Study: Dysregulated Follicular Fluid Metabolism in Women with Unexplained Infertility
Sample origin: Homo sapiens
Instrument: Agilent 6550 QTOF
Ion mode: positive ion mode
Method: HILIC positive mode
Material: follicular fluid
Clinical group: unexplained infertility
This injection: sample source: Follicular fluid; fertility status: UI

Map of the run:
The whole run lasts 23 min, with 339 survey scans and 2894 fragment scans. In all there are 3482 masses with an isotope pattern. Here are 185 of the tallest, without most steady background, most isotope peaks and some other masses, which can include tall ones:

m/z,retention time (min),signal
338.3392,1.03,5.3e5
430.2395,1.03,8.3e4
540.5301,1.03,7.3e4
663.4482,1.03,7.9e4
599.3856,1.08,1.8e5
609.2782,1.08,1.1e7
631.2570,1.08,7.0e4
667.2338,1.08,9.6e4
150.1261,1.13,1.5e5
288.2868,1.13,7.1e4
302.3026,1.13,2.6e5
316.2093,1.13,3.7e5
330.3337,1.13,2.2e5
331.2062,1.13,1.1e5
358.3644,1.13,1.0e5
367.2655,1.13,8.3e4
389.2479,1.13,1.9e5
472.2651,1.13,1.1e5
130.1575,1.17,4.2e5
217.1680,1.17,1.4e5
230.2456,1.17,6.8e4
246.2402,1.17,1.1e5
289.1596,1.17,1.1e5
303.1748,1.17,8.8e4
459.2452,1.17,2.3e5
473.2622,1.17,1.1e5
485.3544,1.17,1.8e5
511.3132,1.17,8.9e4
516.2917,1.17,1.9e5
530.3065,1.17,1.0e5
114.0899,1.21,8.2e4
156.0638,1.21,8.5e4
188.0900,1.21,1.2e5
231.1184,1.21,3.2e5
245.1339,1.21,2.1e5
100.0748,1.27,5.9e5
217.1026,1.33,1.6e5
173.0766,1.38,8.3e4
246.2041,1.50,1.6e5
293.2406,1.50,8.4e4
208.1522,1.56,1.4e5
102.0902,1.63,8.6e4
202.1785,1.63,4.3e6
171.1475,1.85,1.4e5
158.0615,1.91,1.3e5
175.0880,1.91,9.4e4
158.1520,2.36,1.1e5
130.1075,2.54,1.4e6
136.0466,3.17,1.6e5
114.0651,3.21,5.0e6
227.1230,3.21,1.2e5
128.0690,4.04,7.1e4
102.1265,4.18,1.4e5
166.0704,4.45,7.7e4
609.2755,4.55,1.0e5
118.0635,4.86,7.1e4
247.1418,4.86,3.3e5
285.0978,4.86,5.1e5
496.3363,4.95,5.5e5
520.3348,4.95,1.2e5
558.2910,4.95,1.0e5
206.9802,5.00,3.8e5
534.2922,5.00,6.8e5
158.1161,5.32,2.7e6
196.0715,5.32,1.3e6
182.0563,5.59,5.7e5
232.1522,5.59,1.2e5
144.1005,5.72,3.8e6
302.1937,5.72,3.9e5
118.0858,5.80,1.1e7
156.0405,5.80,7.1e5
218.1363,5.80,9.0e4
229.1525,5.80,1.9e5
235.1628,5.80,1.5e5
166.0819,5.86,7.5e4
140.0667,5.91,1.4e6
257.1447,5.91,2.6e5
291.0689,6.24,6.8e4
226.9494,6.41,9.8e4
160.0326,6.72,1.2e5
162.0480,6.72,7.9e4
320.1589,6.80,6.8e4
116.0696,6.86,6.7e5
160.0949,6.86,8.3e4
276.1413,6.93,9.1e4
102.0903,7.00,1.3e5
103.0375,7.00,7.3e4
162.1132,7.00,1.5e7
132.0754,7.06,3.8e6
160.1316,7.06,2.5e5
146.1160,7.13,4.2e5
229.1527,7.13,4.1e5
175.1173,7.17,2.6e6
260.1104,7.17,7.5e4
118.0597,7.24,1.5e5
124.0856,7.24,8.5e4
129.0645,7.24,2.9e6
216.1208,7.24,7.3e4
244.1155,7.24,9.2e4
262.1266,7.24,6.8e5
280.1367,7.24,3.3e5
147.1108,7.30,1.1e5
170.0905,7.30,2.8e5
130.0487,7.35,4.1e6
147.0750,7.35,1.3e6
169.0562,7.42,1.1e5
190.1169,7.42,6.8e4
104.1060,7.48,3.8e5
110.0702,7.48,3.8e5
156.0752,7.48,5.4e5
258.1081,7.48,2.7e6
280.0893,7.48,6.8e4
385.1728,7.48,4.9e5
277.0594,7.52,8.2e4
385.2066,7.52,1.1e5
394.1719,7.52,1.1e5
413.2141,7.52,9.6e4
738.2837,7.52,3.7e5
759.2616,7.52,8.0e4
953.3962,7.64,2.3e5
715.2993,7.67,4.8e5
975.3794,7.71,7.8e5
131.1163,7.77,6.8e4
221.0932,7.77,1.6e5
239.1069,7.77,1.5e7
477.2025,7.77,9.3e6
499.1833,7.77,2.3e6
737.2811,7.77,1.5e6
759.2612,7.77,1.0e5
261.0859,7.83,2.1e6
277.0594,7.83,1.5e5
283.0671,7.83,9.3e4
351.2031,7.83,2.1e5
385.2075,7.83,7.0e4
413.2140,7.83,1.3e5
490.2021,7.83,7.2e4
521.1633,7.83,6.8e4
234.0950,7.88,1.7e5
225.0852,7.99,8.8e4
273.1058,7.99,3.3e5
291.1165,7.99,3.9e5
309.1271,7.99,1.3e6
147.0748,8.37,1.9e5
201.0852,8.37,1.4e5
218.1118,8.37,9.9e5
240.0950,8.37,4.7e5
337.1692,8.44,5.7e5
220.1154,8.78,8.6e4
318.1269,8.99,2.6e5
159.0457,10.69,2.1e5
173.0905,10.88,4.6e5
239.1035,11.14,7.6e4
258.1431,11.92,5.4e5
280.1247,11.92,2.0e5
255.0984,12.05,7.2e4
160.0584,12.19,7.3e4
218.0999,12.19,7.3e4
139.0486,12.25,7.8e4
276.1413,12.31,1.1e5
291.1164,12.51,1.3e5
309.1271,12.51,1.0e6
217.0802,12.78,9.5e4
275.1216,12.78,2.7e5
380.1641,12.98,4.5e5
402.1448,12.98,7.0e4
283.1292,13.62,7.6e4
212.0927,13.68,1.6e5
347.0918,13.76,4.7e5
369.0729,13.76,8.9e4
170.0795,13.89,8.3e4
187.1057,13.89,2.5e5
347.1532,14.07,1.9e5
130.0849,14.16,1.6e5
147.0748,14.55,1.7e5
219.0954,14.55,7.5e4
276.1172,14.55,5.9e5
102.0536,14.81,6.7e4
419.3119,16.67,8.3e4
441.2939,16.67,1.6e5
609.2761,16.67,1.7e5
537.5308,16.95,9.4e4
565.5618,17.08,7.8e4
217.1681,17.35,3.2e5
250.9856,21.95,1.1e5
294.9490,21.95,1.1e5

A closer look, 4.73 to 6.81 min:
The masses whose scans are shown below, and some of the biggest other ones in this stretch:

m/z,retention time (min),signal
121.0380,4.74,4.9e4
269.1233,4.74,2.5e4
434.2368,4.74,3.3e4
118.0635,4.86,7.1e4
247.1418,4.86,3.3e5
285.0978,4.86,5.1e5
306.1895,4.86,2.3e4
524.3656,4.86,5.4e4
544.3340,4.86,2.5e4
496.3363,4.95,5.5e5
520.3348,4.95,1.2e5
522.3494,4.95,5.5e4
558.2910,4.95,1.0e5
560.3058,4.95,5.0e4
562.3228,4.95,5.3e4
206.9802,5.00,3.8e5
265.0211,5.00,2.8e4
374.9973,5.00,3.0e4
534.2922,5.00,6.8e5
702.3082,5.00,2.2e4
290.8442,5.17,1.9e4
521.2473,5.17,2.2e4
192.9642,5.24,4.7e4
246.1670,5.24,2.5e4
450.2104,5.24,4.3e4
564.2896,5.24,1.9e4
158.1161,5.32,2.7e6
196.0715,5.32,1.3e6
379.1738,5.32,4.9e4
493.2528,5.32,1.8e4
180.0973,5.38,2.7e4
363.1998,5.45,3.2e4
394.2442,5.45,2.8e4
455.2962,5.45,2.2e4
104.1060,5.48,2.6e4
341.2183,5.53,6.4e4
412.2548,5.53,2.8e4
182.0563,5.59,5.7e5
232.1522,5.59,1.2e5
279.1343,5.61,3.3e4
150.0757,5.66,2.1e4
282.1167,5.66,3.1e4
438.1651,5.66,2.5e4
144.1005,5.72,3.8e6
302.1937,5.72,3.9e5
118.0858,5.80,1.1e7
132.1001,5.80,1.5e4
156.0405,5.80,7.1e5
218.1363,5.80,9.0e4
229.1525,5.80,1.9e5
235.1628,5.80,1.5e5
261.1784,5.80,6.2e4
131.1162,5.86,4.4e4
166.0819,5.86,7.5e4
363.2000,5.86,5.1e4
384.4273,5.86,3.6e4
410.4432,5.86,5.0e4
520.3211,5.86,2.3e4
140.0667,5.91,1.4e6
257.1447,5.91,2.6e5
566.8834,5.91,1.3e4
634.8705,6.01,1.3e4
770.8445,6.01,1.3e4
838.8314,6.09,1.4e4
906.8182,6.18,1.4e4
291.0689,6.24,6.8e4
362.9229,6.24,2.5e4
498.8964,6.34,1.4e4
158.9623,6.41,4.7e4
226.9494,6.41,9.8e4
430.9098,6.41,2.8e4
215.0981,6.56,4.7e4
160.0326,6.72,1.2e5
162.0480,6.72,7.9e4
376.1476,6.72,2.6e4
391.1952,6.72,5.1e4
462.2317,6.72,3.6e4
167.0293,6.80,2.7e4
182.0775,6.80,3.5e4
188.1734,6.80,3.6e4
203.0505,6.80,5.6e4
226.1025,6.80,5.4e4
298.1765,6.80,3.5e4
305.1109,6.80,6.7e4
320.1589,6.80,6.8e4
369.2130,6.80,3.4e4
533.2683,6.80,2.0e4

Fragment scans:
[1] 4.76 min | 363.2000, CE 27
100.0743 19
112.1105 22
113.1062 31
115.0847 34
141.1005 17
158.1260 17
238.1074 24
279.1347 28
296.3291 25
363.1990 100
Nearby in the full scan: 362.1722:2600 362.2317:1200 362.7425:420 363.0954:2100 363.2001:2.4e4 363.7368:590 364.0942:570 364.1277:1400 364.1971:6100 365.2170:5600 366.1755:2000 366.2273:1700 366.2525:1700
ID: Low-mass fragments fit 115.0847 C5H11N2O+, 113.1062 C6H13N2+, 112.1105 C7H14N+.

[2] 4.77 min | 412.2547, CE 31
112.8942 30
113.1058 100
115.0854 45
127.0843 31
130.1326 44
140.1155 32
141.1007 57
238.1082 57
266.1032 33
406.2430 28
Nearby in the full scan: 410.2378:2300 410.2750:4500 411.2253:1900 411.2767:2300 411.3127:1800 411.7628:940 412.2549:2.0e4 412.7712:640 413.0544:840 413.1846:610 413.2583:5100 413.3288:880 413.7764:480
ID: Low-mass fragments fit 130.1326 C6H16N3+, 115.0854 C5H11N2O+, 113.1058 C6H13N2+.

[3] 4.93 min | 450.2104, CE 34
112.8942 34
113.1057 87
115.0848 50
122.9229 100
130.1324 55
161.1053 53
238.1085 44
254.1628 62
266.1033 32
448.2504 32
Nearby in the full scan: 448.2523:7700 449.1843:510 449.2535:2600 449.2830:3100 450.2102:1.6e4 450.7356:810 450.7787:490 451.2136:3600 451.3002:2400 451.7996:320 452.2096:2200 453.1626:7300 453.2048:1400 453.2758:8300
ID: Low-mass fragments fit 161.1053 C10H13N2+, 130.1324 C6H16N3+, 115.0848 C5H11N2O+, 113.1057 C6H13N2+.

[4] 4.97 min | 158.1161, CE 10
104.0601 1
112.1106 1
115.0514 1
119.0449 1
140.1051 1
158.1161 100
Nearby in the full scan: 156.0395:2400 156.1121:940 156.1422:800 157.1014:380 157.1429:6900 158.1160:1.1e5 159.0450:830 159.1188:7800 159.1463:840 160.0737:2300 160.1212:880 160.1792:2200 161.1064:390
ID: Ion C8H16NO2+, likely [M+H]+ of C8H15NO2; structure open.

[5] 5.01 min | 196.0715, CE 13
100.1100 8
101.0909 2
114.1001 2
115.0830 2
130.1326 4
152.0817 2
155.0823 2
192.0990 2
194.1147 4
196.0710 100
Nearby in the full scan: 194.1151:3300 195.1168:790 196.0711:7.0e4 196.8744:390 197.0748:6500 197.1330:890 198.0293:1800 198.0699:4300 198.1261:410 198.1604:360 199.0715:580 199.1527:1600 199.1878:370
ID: Appears at about the same time as scan 4, and together they fit one molecule, C8H15NO2, as [M+H]+ there and [M+K]+ here. So this ion is probably C8H15KNO2+.

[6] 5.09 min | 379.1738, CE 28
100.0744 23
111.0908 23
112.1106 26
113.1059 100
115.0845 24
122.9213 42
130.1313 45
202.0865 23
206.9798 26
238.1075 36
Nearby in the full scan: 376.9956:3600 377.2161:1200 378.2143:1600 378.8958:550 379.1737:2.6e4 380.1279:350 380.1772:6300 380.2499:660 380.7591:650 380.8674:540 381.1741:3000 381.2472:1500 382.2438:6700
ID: Low-mass fragments fit 113.1059 C6H13N2+, 112.1106 C7H14N+, 111.0908 C6H11N2+.

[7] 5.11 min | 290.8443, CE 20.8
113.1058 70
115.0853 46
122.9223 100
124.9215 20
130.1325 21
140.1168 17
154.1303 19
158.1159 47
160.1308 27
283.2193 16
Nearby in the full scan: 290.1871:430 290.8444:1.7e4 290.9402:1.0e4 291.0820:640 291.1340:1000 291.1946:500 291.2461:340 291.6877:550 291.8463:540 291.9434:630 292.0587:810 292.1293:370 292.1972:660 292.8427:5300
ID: Unassigned.

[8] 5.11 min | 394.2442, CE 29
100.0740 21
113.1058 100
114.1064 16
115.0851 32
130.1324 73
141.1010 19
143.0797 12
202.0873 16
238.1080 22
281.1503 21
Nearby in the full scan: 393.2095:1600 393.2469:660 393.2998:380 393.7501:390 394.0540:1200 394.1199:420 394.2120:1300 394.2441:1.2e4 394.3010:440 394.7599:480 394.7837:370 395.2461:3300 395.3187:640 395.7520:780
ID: Low-mass fragments fit 143.0797 C6H11N2O2+, 130.1324 C6H16N3+, 115.0851 C5H11N2O+, 113.1058 C6H13N2+.

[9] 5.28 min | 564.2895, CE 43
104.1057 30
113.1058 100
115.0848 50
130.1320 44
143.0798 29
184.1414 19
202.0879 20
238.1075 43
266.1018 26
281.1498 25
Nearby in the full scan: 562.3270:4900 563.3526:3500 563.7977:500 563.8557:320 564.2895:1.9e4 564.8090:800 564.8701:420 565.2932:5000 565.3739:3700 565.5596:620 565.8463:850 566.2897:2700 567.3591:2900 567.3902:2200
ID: Low-mass fragments fit 143.0798 C6H11N2O2+, 130.1320 C6H16N3+, 115.0848 C5H11N2O+, 113.1058 C6H13N2+, 104.1057 C5H14NO+. Possible markers: 104.1057 (choline).

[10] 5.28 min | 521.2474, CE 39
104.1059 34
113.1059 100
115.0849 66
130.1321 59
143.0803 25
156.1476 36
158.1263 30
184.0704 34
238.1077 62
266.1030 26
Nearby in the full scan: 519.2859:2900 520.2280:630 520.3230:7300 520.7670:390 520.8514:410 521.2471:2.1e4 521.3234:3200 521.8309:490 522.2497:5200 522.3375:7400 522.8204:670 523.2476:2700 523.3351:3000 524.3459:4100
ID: Low-mass fragments fit 156.1476 C8H18N3+, 143.0803 C6H11N2O2+, 130.1321 C6H16N3+, 115.0849 C5H11N2O+, 113.1059 C6H13N2+, 104.1059 C5H14NO+. Possible markers: 104.1059 (choline).

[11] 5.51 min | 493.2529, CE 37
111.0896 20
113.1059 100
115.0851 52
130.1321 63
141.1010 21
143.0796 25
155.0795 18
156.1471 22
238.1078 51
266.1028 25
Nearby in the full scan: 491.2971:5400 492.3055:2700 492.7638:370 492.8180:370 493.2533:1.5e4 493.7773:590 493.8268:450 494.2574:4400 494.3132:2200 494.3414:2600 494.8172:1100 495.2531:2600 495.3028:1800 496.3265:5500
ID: Low-mass fragments fit 143.0796 C6H11N2O2+, 130.1321 C6H16N3+, 115.0851 C5H11N2O+, 113.1059 C6H13N2+.

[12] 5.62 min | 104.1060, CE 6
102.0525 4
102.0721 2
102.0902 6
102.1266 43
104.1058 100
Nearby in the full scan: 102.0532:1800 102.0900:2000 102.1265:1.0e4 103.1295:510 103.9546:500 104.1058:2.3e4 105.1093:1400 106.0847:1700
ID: Ion formula probably C5H14NO+. May be an in-source fragment.

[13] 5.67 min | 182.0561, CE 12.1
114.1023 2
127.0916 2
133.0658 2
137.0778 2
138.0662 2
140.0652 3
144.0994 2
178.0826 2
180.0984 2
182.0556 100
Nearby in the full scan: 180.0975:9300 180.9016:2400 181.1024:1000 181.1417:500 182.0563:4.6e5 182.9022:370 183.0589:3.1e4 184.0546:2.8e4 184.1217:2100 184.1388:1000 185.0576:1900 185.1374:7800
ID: Ion formula probably C7H13KNO2+. Another ion of the same compound would help confirm this.

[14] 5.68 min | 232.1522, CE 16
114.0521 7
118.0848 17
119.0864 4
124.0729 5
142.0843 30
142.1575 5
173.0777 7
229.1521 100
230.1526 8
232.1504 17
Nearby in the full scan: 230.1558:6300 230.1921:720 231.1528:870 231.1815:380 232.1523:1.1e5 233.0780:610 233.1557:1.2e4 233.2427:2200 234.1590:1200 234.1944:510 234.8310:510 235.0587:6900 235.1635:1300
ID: Ion formula probably C11H22NO4+. This scan alone may not settle the call. Some main peaks are unassigned, so the spectrum may be mixed.

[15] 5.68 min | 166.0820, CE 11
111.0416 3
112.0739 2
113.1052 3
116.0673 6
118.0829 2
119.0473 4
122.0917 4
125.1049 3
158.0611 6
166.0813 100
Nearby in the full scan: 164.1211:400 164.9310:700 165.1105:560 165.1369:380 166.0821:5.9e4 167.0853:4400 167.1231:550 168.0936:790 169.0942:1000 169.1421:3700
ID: Ion formula probably C7H13NNaO2+. This scan alone may not settle the call.

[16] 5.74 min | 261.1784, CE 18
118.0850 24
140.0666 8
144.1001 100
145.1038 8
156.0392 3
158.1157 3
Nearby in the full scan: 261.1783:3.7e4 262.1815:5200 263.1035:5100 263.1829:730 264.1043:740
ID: Composition C12H25N2O4+; not identified further. Confidence 0.95.
Peak assignments: 118.0850 = C5H12NO2+ | 144.1001 = C7H14NO2+

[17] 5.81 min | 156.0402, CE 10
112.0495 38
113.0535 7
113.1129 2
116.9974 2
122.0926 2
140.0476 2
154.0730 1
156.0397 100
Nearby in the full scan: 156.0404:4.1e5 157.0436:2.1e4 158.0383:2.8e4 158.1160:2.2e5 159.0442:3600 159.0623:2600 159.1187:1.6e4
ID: Ion formula probably C5H11KNO2+. Another ion of the same compound would help confirm this.

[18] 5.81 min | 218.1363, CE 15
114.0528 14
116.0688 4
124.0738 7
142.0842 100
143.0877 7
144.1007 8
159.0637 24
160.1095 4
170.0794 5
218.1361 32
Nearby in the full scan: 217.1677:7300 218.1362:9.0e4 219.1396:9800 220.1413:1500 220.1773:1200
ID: Composition C10H20NO4+; not identified further. Confidence 0.90.
Peak assignments: 124.0738 = C7H10NO+ | 142.0842 = C7H12NO2+ (loss of C3H8O2) | 144.1007 = C7H14NO2+ (loss of C3H6O2) | 159.0637 = C7H11O4+ (loss of C3H9N) | 170.0794 = C8H12NO3+ | 218.1361 = precursor

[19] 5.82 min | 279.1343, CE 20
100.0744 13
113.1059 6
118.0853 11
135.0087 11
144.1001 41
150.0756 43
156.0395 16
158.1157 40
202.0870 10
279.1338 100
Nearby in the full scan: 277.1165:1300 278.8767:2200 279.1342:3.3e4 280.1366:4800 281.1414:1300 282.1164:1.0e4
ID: Low-mass fragments fit 118.0853 C5H12NO2+, 113.1059 C6H13N2+. Tentative formulas, best first: C11H23N2O4S+ 0.09.

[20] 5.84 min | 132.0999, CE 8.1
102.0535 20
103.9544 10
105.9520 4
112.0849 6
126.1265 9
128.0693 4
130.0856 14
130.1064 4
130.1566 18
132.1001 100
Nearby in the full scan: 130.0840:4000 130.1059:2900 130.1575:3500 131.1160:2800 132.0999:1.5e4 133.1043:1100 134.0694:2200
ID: Low-mass fragments fit 130.0856 C6H12NO2+, 102.0535 C4H8NO2+.

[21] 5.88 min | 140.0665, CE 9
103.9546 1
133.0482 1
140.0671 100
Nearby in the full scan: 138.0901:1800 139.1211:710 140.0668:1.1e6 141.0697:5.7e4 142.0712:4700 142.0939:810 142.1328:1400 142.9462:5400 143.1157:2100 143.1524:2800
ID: Ion formula probably C5H11NNaO2+. Another ion of the same compound would help confirm this.

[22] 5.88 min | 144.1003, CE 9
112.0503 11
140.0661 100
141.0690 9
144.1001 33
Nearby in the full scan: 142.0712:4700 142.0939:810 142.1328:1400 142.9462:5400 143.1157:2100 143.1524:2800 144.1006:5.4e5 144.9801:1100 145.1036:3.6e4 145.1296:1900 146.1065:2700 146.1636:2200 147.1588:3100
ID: Composition C7H14NO2+; not identified further. This scan alone may not settle the call. Some main peaks are unassigned, so the spectrum may be mixed.

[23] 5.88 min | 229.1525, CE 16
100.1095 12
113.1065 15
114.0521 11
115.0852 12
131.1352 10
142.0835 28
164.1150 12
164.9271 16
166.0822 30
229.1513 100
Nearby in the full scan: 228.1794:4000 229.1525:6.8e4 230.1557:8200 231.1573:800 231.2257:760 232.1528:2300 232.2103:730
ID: Ion formula probably C11H21N2O3+. This scan alone may not settle the call.

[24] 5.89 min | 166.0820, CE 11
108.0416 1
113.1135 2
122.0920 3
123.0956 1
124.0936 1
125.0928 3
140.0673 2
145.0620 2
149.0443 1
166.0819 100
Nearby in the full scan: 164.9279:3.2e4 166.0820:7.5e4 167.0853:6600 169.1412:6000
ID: Ion formula probably C7H13NNaO2+. Another ion of the same compound would help confirm this.

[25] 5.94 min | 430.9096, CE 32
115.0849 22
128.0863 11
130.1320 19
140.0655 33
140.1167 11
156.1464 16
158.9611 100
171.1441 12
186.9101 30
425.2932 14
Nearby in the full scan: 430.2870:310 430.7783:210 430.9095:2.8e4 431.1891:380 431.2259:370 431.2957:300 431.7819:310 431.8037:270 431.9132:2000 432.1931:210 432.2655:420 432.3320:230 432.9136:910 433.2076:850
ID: Low-mass fragments fit 140.1167 C7H14N3+, 130.1320 C6H16N3+, 115.0849 C5H11N2O+.

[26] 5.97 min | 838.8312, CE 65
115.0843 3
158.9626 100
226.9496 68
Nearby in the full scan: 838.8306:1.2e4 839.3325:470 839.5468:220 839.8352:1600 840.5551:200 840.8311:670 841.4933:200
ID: Reads as salt cluster ion (C12O12F18Na7+). Confidence 0.85.

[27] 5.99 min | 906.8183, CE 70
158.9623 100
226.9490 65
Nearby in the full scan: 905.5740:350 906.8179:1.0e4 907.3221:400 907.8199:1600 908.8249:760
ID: Reads as salt cluster ion (C13H13O26Na14+). Confidence 0.78.

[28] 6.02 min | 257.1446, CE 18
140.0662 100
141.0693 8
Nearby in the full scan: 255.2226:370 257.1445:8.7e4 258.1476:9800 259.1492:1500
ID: Ion formula probably C10H22N2NaO4+. This scan alone may not settle the call. Confidence 0.83.
Peak assignments: 140.0662 = C5H11NNaO2+

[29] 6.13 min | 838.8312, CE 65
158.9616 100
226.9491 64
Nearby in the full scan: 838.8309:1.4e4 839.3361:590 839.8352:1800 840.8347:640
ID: Reads as salt cluster ion (C12O12F18Na7+). Confidence 0.85.

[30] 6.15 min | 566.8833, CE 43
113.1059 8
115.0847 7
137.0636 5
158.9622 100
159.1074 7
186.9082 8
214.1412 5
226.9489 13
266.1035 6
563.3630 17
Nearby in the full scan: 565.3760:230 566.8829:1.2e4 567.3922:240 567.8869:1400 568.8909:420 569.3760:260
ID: Low-mass fragments fit 115.0847 C5H11N2O+, 113.1059 C6H13N2+.

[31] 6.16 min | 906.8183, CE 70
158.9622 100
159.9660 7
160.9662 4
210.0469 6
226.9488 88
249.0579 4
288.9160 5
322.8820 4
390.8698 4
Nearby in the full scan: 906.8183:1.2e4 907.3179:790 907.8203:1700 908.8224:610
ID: Reads as salt cluster ion (C13H9O22F6Na12+). Confidence 0.84.

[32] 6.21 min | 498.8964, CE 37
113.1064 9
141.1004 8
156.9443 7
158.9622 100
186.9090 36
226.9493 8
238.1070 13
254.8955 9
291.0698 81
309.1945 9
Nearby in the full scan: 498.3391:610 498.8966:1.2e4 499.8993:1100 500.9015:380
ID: Low-mass fragments fit 113.1064 C6H13N2+.

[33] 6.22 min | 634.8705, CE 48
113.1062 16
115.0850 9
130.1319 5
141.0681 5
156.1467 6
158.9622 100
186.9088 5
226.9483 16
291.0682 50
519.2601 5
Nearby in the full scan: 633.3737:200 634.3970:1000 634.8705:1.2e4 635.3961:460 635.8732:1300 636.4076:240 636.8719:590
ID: Low-mass fragments fit 130.1319 C6H16N3+, 115.0850 C5H11N2O+, 113.1062 C6H13N2+.

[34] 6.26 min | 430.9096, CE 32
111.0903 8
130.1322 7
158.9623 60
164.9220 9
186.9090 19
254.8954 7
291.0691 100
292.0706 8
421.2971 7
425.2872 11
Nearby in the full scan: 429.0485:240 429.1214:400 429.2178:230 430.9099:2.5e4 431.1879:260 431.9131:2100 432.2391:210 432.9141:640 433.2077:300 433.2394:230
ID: Low-mass fragments fit 130.1322 C6H16N3+, 111.0903 C6H11N2+.

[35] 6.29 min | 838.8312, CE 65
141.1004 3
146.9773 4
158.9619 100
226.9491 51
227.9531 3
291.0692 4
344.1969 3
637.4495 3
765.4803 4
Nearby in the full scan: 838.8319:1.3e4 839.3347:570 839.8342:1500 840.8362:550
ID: Reads as salt cluster ion (C12O12F18Na7+). This scan alone may not settle the call. Confidence 0.73.

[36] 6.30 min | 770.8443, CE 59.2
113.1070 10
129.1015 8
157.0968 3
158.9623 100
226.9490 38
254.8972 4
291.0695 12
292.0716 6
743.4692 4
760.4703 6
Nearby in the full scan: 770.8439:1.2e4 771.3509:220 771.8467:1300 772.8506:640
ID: Low-mass fragments fit 129.1015 C6H13N2O+, 113.1070 C6H13N2+.

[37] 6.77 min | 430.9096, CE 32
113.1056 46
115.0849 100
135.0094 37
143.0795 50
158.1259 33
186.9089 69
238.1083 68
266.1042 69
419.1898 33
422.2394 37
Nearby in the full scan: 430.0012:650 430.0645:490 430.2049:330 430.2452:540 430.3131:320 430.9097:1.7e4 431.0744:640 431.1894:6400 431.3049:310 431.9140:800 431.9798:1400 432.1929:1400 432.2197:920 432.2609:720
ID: Low-mass fragments fit 143.0795 C6H11N2O2+, 115.0849 C5H11N2O+, 113.1056 C6H13N2+.

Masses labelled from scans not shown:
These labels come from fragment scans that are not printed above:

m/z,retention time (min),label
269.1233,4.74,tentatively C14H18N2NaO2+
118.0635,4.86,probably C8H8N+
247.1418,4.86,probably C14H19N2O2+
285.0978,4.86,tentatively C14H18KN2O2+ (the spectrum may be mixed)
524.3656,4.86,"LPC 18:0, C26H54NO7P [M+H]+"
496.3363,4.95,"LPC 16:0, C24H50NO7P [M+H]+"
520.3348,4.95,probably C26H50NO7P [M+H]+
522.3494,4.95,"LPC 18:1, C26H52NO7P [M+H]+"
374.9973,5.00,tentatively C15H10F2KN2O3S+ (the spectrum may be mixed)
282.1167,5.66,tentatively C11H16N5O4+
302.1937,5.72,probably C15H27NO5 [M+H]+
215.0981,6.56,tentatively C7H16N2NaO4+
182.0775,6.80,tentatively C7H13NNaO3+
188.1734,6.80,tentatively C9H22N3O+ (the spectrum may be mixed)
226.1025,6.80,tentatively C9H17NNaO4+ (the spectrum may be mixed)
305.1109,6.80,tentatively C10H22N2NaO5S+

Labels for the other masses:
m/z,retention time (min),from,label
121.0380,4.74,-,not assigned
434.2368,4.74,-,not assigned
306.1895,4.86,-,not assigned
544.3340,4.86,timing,probably [M+Na]+ of the molecule that gives 522.3494 (LPC 18:1)
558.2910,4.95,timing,probably [M+K]+ of the molecule that gives 520.3348 (C26H50NO7P)
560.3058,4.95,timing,probably [M+K]+ of the molecule that gives 522.3494 (LPC 18:1)
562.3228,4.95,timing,probably [M+K]+ of the molecule that gives 524.3656 (LPC 18:0)
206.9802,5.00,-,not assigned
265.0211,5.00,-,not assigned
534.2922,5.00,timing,probably [M+K]+ of the molecule that gives 496.3363 (LPC 16:0)
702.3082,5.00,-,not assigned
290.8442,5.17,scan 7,not assigned
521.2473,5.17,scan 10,not assigned
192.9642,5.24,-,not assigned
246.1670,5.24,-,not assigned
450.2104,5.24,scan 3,not assigned
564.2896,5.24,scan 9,not assigned
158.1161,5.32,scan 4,probably C8H15NO2 [M+H]+
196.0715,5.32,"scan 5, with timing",probably [M+K]+ of the molecule that gives 158.1161 (C8H15NO2)
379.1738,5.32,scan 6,not assigned
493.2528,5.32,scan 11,not assigned
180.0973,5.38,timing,probably [M+Na]+ of the molecule that gives 158.1161 (C8H15NO2)
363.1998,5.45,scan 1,not assigned
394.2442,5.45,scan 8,not assigned
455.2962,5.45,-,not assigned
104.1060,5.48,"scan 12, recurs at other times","tentatively C5H14NO+ (perhaps background, or a peak's tail)"
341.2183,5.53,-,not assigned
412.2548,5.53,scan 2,not assigned
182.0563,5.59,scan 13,tentatively C7H13KNO2+
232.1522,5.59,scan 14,tentatively C11H22NO4+ (the spectrum may be mixed)
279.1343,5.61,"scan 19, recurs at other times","not assigned (perhaps background, or a peak's tail)"
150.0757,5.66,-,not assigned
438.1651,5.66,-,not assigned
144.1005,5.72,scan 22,probably C7H14NO2+ (the spectrum may be mixed)
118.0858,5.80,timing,probably [M+H]+ of the molecule that gives 156.0405 (tentatively C5H11NO2)
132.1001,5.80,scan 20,not assigned
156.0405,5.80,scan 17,"tentatively C5H11KNO2+, which with 118.0858 and 235.1628 fits [M+K]+ of C5H11NO2"
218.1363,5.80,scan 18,C10H20NO4+
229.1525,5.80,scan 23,tentatively C11H21N2O3+
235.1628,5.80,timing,probably [2M+H]+ of the molecule that gives 156.0405 (tentatively C5H11NO2)
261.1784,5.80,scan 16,C12H25N2O4+
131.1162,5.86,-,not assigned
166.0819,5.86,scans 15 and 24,tentatively C7H13NNaO2+
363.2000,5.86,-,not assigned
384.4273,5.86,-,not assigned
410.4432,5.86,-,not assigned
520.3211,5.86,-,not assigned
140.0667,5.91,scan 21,tentatively C5H11NNaO2+
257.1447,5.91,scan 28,tentatively C10H22N2NaO4+
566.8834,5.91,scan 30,not assigned
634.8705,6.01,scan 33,not assigned
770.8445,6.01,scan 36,not assigned
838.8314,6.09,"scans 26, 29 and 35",probably a salt cluster ion
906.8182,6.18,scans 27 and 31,probably a salt cluster ion
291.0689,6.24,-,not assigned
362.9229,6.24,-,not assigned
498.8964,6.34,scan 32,not assigned
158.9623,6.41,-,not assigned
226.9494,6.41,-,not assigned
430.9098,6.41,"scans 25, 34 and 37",not assigned
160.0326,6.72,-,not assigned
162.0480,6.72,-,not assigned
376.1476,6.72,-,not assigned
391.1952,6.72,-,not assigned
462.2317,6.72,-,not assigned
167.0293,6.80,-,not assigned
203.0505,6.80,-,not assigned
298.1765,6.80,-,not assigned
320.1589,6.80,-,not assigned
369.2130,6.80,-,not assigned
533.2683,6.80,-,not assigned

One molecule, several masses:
- At 4.86 min, 2 masses probably come from one molecule, LPC 18:0 (C26H54NO7P): 524.3656 [M+H]+ and 562.3228 [M+K]+.
- At 4.95 min, 2 masses probably come from one molecule, LPC 16:0 (C24H50NO7P): 496.3363 [M+H]+ and 534.2922 [M+K]+.
- At 4.95 min, 3 masses probably come from one molecule, LPC 18:1 (C26H52NO7P): 522.3494 [M+H]+, 544.3340 [M+Na]+ and 560.3058 [M+K]+.
- At 4.95 min, 2 masses probably come from one molecule, C26H50NO7P: 520.3348 [M+H]+ and 558.2910 [M+K]+.
- At 5.32 min, 3 masses probably come from one molecule, C8H15NO2: 158.1161 [M+H]+, 180.0973 [M+Na]+ and 196.0715 [M+K]+.
- At 5.80 min, 3 masses probably come from one molecule, C5H11NO2: 156.0405 [M+K]+, 118.0858 [M+H]+ and 235.1628 [2M+H]+.